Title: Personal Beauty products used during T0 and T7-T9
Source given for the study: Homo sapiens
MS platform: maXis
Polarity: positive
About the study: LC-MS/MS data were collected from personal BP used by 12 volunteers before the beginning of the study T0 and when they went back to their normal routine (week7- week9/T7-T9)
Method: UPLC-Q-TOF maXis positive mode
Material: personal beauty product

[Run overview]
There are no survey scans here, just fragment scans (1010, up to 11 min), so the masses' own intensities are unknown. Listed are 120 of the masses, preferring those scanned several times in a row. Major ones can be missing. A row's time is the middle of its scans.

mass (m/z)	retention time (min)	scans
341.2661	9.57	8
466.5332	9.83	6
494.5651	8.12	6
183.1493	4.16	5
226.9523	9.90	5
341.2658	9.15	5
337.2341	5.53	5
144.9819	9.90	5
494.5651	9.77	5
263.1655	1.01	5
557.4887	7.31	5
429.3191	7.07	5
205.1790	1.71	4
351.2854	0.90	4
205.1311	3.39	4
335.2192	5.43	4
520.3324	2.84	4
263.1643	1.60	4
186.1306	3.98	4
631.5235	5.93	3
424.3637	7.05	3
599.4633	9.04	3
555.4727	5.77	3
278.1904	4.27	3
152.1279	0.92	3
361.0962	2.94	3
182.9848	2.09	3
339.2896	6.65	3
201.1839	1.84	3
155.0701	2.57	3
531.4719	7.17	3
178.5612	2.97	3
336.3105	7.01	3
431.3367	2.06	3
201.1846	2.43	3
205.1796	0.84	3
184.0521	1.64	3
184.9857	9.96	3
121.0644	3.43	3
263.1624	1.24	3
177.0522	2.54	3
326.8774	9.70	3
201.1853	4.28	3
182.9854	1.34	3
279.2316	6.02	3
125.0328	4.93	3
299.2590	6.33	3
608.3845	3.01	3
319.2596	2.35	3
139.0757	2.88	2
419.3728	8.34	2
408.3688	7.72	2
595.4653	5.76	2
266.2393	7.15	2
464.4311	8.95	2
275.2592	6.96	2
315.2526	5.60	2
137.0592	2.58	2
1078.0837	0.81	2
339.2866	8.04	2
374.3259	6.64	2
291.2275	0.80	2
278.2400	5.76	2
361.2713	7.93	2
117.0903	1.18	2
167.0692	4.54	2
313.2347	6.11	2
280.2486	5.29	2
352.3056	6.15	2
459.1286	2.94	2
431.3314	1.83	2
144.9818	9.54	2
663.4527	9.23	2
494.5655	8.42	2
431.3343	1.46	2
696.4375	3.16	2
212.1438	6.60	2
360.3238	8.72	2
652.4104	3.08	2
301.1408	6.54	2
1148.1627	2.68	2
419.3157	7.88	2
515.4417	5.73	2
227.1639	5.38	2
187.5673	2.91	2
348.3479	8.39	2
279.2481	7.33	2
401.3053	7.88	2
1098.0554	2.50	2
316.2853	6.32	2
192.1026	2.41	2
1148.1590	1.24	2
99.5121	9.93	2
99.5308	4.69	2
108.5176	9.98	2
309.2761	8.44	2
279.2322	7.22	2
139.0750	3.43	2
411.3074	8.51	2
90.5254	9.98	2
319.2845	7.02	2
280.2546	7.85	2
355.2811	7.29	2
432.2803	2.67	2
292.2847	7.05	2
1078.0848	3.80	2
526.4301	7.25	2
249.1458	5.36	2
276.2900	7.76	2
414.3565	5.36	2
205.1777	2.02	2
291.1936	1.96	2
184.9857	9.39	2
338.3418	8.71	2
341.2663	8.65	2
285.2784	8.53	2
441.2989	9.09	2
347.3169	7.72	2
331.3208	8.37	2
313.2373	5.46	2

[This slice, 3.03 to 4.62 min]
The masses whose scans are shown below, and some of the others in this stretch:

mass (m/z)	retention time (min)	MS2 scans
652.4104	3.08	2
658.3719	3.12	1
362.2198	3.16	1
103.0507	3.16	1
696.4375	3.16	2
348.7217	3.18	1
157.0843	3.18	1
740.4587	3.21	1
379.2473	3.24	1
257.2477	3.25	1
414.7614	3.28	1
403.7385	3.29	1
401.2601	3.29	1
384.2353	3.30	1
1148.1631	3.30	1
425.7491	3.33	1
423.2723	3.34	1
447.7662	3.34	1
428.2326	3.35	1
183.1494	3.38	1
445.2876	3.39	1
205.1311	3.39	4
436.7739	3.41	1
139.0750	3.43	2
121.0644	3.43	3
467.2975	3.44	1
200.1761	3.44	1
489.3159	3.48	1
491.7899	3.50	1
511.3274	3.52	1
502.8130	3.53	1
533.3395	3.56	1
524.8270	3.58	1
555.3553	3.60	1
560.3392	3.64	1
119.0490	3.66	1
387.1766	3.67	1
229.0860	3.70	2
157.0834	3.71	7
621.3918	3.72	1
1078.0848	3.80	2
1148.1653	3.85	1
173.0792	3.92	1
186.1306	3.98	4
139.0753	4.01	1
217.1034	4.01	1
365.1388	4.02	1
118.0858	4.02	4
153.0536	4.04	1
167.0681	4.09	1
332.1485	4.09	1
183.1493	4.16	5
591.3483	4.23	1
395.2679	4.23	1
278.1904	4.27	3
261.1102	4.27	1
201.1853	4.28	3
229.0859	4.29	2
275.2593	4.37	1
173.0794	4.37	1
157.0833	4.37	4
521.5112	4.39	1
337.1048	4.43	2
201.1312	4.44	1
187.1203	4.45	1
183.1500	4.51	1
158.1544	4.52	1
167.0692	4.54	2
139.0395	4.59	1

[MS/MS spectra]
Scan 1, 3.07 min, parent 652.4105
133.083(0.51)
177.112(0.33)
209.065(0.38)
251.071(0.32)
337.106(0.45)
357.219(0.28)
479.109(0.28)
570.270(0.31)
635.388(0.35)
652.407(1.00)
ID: Tentative composition C28H62NO15+.

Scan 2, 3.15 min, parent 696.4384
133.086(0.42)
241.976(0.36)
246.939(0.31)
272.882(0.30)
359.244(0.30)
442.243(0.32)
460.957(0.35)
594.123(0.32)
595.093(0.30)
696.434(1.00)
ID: Tentative composition C30H66NO16+. A better scan would help confirm this.

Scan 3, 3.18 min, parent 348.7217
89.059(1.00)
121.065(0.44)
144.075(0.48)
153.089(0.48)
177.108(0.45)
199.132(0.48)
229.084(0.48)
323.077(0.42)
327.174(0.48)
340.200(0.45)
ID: By mass alone: 144.075 C5H10N3O2+, 89.059 C4H9O2+.

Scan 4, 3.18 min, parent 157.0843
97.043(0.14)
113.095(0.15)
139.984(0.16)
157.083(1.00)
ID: Tentative composition C6H14NaO3+. This ion alone may not settle the call.

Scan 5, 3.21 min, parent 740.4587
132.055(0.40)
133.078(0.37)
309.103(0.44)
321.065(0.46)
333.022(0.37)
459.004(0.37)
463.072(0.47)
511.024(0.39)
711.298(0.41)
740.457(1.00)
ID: Tentative composition C32H70NO17+. A better scan would help confirm this. Some main peaks are unassigned, so the spectrum may be mixed.

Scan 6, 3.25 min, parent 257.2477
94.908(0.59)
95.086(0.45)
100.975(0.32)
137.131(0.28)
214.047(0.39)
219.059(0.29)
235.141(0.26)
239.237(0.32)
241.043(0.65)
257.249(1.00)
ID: Tentative composition C16H33O2+. Possibly formed in the source. Some main peaks are unassigned, so the spectrum may be mixed.

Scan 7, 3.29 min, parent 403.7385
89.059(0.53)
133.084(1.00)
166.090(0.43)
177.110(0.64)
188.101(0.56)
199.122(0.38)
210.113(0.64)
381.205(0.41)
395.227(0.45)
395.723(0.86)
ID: By mass alone: 89.059 C4H9O2+.

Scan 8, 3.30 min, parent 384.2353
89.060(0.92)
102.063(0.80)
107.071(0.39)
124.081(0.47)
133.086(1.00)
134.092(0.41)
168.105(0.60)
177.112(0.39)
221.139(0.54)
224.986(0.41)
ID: By mass alone: 89.060 C4H9O2+.

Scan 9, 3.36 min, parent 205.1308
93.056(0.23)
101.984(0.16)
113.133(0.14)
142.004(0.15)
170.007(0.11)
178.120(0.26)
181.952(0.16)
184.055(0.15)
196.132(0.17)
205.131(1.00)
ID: Tentative composition C10H18N2NaO+. A better scan would help confirm this.

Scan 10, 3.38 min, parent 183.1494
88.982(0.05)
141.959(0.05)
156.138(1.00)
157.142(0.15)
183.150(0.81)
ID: C10H19N2O+; most likely C10H18N2O as [M+H]+. No structure assigned. (p = 0.93).
Peak formulas, by exact mass:
  156.138 C9H18NO+ (loss of HCN)
  183.150 C10H19N2O+ precursor
Ranked candidates for C10H18N2O [M+H]+:
  2-methyl-2-(oxolan-2-ylmethylamino)butanenitrile, CCC(C)(C#N)NCC1CCCO1 4%
  2-(oxolan-2-ylmethylamino)pentanenitrile, CCCC(C#N)NCC1CCCO1 3%
  CN(CC1CCCO1)C(C)(C)C#N 3%
  none of these 90%

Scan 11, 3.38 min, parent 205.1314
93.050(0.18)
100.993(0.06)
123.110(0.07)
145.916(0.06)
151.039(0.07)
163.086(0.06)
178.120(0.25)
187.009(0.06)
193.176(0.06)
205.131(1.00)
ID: Elutes with scan 10, and the two masses fit one molecule, C10H18N2O, as [M+H]+ there and [M+Na]+ here. The ion is then C10H18N2NaO+.

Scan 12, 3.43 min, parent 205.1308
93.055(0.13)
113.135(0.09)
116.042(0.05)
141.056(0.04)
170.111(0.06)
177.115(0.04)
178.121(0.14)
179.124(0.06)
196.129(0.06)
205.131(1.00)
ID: Comes out with scan 10, and together they fit one molecule, C10H18N2O, as [M+H]+ there and [M+Na]+ here. So this ion is probably C10H18N2NaO+.

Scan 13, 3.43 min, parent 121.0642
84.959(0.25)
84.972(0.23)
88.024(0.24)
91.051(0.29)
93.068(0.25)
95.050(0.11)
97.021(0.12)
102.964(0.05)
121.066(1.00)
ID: Tentative composition C8H9O+. This ion alone may not settle the call.

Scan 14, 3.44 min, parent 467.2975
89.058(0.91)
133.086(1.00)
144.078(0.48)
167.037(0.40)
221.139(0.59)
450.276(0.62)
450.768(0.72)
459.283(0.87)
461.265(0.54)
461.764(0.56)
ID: Not annotated.

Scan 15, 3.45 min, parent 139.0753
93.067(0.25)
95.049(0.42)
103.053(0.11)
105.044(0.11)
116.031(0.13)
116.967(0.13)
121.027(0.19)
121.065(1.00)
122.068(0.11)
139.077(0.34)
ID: C8H11O2+; most likely C8H10O2 as [M+H]+. No structure assigned. A better scan would help confirm this. (p = 0.75).
Peak formulas, by exact mass:
  95.049 C6H7O+ (loss of C2H4O)
  103.053 C8H7+ (loss of 2 H2O)
  121.065 C8H9O+ (loss of H2O)

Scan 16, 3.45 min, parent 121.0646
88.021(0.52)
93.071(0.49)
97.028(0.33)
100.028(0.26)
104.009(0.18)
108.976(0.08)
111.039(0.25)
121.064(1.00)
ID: Tentative composition C8H9O+.

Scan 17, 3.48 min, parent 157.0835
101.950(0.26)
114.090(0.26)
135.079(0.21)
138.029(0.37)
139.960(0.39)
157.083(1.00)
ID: Tentative composition C6H14NaO3+. This ion alone may not settle the call. Some main peaks are unassigned, so the spectrum may be mixed.

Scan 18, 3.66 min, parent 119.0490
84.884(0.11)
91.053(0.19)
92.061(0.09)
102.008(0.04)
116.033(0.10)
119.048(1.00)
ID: C8H7O+; most likely C8H6O as [M+H]+. No structure assigned.

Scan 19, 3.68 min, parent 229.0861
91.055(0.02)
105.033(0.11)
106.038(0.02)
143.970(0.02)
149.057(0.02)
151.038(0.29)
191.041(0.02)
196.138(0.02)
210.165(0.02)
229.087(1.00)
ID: C14H13O3+; most likely C14H12O3 as [M+H]+. No structure assigned. (p = 0.96). Likely class: Benzene and substituted derivatives.
Peak formulas, by exact mass:
  91.055 C7H7+
  105.033 C7H5O+
  151.038 C8H7O3+ (loss of C6H6)
  229.087 C14H13O3+ precursor
Ranked candidates for C14H12O3 [M+H]+:
  oxybenzone, COc1ccc(C(=O)c2ccccc2)c(O)c1 32%
  none of these 68%

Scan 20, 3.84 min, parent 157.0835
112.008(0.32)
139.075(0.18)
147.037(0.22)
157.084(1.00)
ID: Tentative composition C6H14NaO3+. This ion alone may not settle the call.

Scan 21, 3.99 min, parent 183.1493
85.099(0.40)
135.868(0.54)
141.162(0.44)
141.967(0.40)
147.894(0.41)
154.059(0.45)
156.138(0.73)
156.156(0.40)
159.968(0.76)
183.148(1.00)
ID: Composition C10H19N2O+; not identified further. A better scan would help confirm this. Some main peaks are unassigned, so the spectrum may be mixed.

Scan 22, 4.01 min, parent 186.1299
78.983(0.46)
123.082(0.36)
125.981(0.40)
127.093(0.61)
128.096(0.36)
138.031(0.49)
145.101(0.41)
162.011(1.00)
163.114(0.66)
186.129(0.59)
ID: No annotation.

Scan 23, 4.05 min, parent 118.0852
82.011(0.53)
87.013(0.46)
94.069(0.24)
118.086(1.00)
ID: Tentative composition C5H12NO2+. A better scan would help confirm this.

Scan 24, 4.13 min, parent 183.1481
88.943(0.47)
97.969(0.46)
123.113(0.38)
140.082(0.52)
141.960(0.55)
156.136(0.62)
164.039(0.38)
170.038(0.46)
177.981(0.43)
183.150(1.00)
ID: Composition C10H19N2O+; not identified further. A better scan would help confirm this. Some main peaks are unassigned, so the spectrum may be mixed.

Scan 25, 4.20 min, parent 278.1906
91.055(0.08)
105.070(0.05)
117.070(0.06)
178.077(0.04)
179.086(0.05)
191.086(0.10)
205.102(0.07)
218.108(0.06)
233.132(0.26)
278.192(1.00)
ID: Composition C20H24N+; not identified further. (p = 1.00). Likely class: Dibenzocycloheptenes.
Peak formulas, by exact mass:
  91.055 C7H7+
  105.070 C8H9+
  117.070 C9H9+
  179.086 C14H11+ (loss of C6H13N)
  191.086 C15H11+ (loss of C5H13N)
  205.102 C16H13+ (loss of C4H11N)
  233.132 C18H17+ (loss of C2H7N)
  278.192 C20H24N+ precursor

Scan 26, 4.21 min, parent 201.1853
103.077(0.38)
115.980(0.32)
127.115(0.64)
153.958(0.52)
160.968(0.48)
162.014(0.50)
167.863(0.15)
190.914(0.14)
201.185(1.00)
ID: Tentative composition C12H25O2+. A better scan would help confirm this. Some main peaks are unassigned, so the spectrum may be mixed.

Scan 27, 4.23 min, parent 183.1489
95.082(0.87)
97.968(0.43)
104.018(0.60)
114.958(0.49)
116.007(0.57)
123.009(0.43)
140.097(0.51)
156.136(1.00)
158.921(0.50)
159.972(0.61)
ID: Tentative composition C10H19N2O+. This spectrum alone may not be enough to confirm it. Some main peaks are unassigned, so the spectrum may be mixed.

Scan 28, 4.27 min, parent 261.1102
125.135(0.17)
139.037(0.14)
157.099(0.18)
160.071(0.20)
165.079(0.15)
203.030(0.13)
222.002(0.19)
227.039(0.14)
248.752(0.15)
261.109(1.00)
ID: Tentative composition C13H18NaO4+. This ion alone may not settle the call.

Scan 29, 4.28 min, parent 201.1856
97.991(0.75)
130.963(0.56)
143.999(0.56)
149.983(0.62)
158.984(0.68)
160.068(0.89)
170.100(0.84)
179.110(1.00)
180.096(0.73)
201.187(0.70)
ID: Tentative composition C12H25O2+. A better scan would help confirm this. Some main peaks are unassigned, so the spectrum may be mixed.

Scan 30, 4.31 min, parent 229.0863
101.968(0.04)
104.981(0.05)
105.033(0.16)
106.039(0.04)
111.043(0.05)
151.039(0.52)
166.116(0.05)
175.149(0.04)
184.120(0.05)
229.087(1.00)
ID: C14H13O3+; most likely C14H12O3 as [M+H]+. No structure assigned. (p = 0.87).
Peak formulas, by exact mass:
  105.033 C7H5O+
  111.043 C6H7O2+
  151.039 C8H7O3+ (loss of C6H6)
  229.087 C14H13O3+ precursor
Ranked candidates for C14H12O3 [M+H]+:
  oxybenzone, COc1ccc(C(=O)c2ccccc2)c(O)c1 17%
  Salicylic acid p-tolyl ester, Cc1ccc(OC(=O)c2ccccc2O)cc1 9%
  none of these 74%

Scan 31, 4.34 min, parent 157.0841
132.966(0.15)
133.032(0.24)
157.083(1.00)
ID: Tentative composition C6H14NaO3+. This ion alone may not settle the call.

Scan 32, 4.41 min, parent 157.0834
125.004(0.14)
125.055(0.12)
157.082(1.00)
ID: Tentative composition C6H14NaO3+. This ion alone may not settle the call.

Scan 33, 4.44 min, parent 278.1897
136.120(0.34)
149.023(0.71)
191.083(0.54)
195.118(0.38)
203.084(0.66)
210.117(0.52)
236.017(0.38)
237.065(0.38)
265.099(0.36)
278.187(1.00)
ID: Tentative composition C20H24N+. A better scan would help confirm this. Some main peaks are unassigned, so the spectrum may be mixed.

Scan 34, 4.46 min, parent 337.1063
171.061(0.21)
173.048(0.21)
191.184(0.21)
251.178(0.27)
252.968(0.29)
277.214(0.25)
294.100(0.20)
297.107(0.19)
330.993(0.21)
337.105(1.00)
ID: Neutral losses: HNCO to 294.100.

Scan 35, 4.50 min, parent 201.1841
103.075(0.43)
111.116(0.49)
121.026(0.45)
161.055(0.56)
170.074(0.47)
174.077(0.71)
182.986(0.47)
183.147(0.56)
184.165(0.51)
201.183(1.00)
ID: Tentative composition C12H25O2+. A better scan would help confirm this. Some main peaks are unassigned, so the spectrum may be mixed.

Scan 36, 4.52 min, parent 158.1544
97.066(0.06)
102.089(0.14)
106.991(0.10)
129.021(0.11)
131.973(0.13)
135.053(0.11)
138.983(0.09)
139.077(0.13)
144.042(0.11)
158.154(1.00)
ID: Tentative composition C9H20NO+. A better scan would help confirm this.

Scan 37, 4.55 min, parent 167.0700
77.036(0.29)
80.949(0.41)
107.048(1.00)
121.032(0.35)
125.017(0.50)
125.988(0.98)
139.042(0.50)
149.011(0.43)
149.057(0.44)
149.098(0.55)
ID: C9H11O3+; most likely C9H10O3 as [M+H]+. No structure assigned. Some main peaks are unassigned, so the spectrum may be mixed.

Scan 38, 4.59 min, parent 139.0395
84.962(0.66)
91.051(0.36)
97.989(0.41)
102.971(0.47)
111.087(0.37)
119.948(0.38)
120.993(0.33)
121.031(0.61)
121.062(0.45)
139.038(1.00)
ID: Tentative composition C7H7O3+. A better scan would help confirm this. Some main peaks are unassigned, so the spectrum may be mixed.

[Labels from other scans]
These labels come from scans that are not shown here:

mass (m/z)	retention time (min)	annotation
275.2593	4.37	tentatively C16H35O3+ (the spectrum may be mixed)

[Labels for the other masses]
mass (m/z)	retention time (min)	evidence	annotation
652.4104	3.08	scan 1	tentatively C28H62NO15+, in a PEG-type series, so probably a contaminant
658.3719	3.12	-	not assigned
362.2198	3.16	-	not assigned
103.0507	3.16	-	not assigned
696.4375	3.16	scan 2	tentatively C30H66NO16+, in a PEG-type series, so probably a contaminant
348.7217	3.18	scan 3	not assigned
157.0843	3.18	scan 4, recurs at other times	tentatively C6H14NaO3+ (perhaps background, or a peak's tail)
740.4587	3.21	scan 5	tentatively C32H70NO17+ (the spectrum may be mixed), in a PEG-type series, so probably a contaminant
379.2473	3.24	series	probably a PEG-type polymer or detergent, in a series with steps of C2H4O
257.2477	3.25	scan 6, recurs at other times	tentatively C16H33O2+ (the spectrum may be mixed) (perhaps background, or a peak's tail)
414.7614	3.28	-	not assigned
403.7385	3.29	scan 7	not assigned
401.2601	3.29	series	probably a PEG-type polymer or detergent, in a series with steps of C2H4O
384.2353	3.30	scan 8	not assigned
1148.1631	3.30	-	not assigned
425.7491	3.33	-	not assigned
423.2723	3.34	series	probably a PEG-type polymer or detergent, in a series with steps of C2H4O
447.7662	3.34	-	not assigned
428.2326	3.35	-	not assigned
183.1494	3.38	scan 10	probably C10H18N2O [M+H]+
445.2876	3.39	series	probably a PEG-type polymer or detergent, in a series with steps of C2H4O
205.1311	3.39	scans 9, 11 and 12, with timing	probably [M+Na]+ of the molecule that gives 183.1494 (C10H18N2O)
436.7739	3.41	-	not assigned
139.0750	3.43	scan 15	probably C8H10O2 [M+H]+
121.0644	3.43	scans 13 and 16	tentatively C8H9O+
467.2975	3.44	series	probably a PEG-type polymer or detergent, in a series with steps of C2H4O
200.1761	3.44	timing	probably [M+NH4]+ of the molecule that gives 183.1494 (C10H18N2O)
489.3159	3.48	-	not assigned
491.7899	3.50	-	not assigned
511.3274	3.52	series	probably a PEG-type polymer or detergent, in a series with steps of C2H4O
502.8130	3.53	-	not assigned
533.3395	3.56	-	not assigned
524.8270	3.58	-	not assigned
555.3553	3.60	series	probably a PEG-type polymer or detergent, in a series with steps of C2H4O
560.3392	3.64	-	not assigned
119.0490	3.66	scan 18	probably C8H6O [M+H]+
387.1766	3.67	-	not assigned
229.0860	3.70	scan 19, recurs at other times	probably C14H12O3 [M+H]+ (perhaps background, or a peak's tail)
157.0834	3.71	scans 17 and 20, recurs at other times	tentatively C6H14NaO3+ (the spectrum may be mixed) (perhaps background, or a peak's tail)
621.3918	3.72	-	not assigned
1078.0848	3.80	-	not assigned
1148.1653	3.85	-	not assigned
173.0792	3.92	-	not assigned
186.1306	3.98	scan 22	not assigned
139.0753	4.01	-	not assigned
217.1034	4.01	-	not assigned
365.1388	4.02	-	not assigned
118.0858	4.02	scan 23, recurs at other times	tentatively C5H12NO2+ (perhaps background, or a peak's tail)
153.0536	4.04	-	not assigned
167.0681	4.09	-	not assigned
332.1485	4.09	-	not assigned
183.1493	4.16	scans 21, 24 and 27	probably C10H19N2O+ (the spectrum may be mixed)
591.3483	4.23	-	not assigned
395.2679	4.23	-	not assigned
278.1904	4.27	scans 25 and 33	C20H24N+
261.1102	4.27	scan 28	tentatively C13H18NaO4+
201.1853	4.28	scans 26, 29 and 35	tentatively C12H25O2+ (the spectrum may be mixed)
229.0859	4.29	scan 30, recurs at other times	probably C14H12O3 [M+H]+ (perhaps background, or a peak's tail)
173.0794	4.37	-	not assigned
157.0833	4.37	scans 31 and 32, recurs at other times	tentatively C6H14NaO3+ (perhaps background, or a peak's tail)
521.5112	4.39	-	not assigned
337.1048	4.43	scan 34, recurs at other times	not assigned (perhaps background, or a peak's tail)
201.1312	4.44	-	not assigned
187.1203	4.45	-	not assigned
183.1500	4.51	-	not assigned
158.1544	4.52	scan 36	tentatively C9H20NO+
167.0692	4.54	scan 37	probably C9H10O3 [M+H]+ (the spectrum may be mixed)
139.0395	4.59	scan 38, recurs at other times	tentatively C7H7O3+ (the spectrum may be mixed) (perhaps background, or a peak's tail)

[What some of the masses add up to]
- At 3.38 min, 3 masses probably come from one molecule, C10H18N2O: 183.1494 [M+H]+, 205.1311 [M+Na]+ and 200.1761 [M+NH4]+.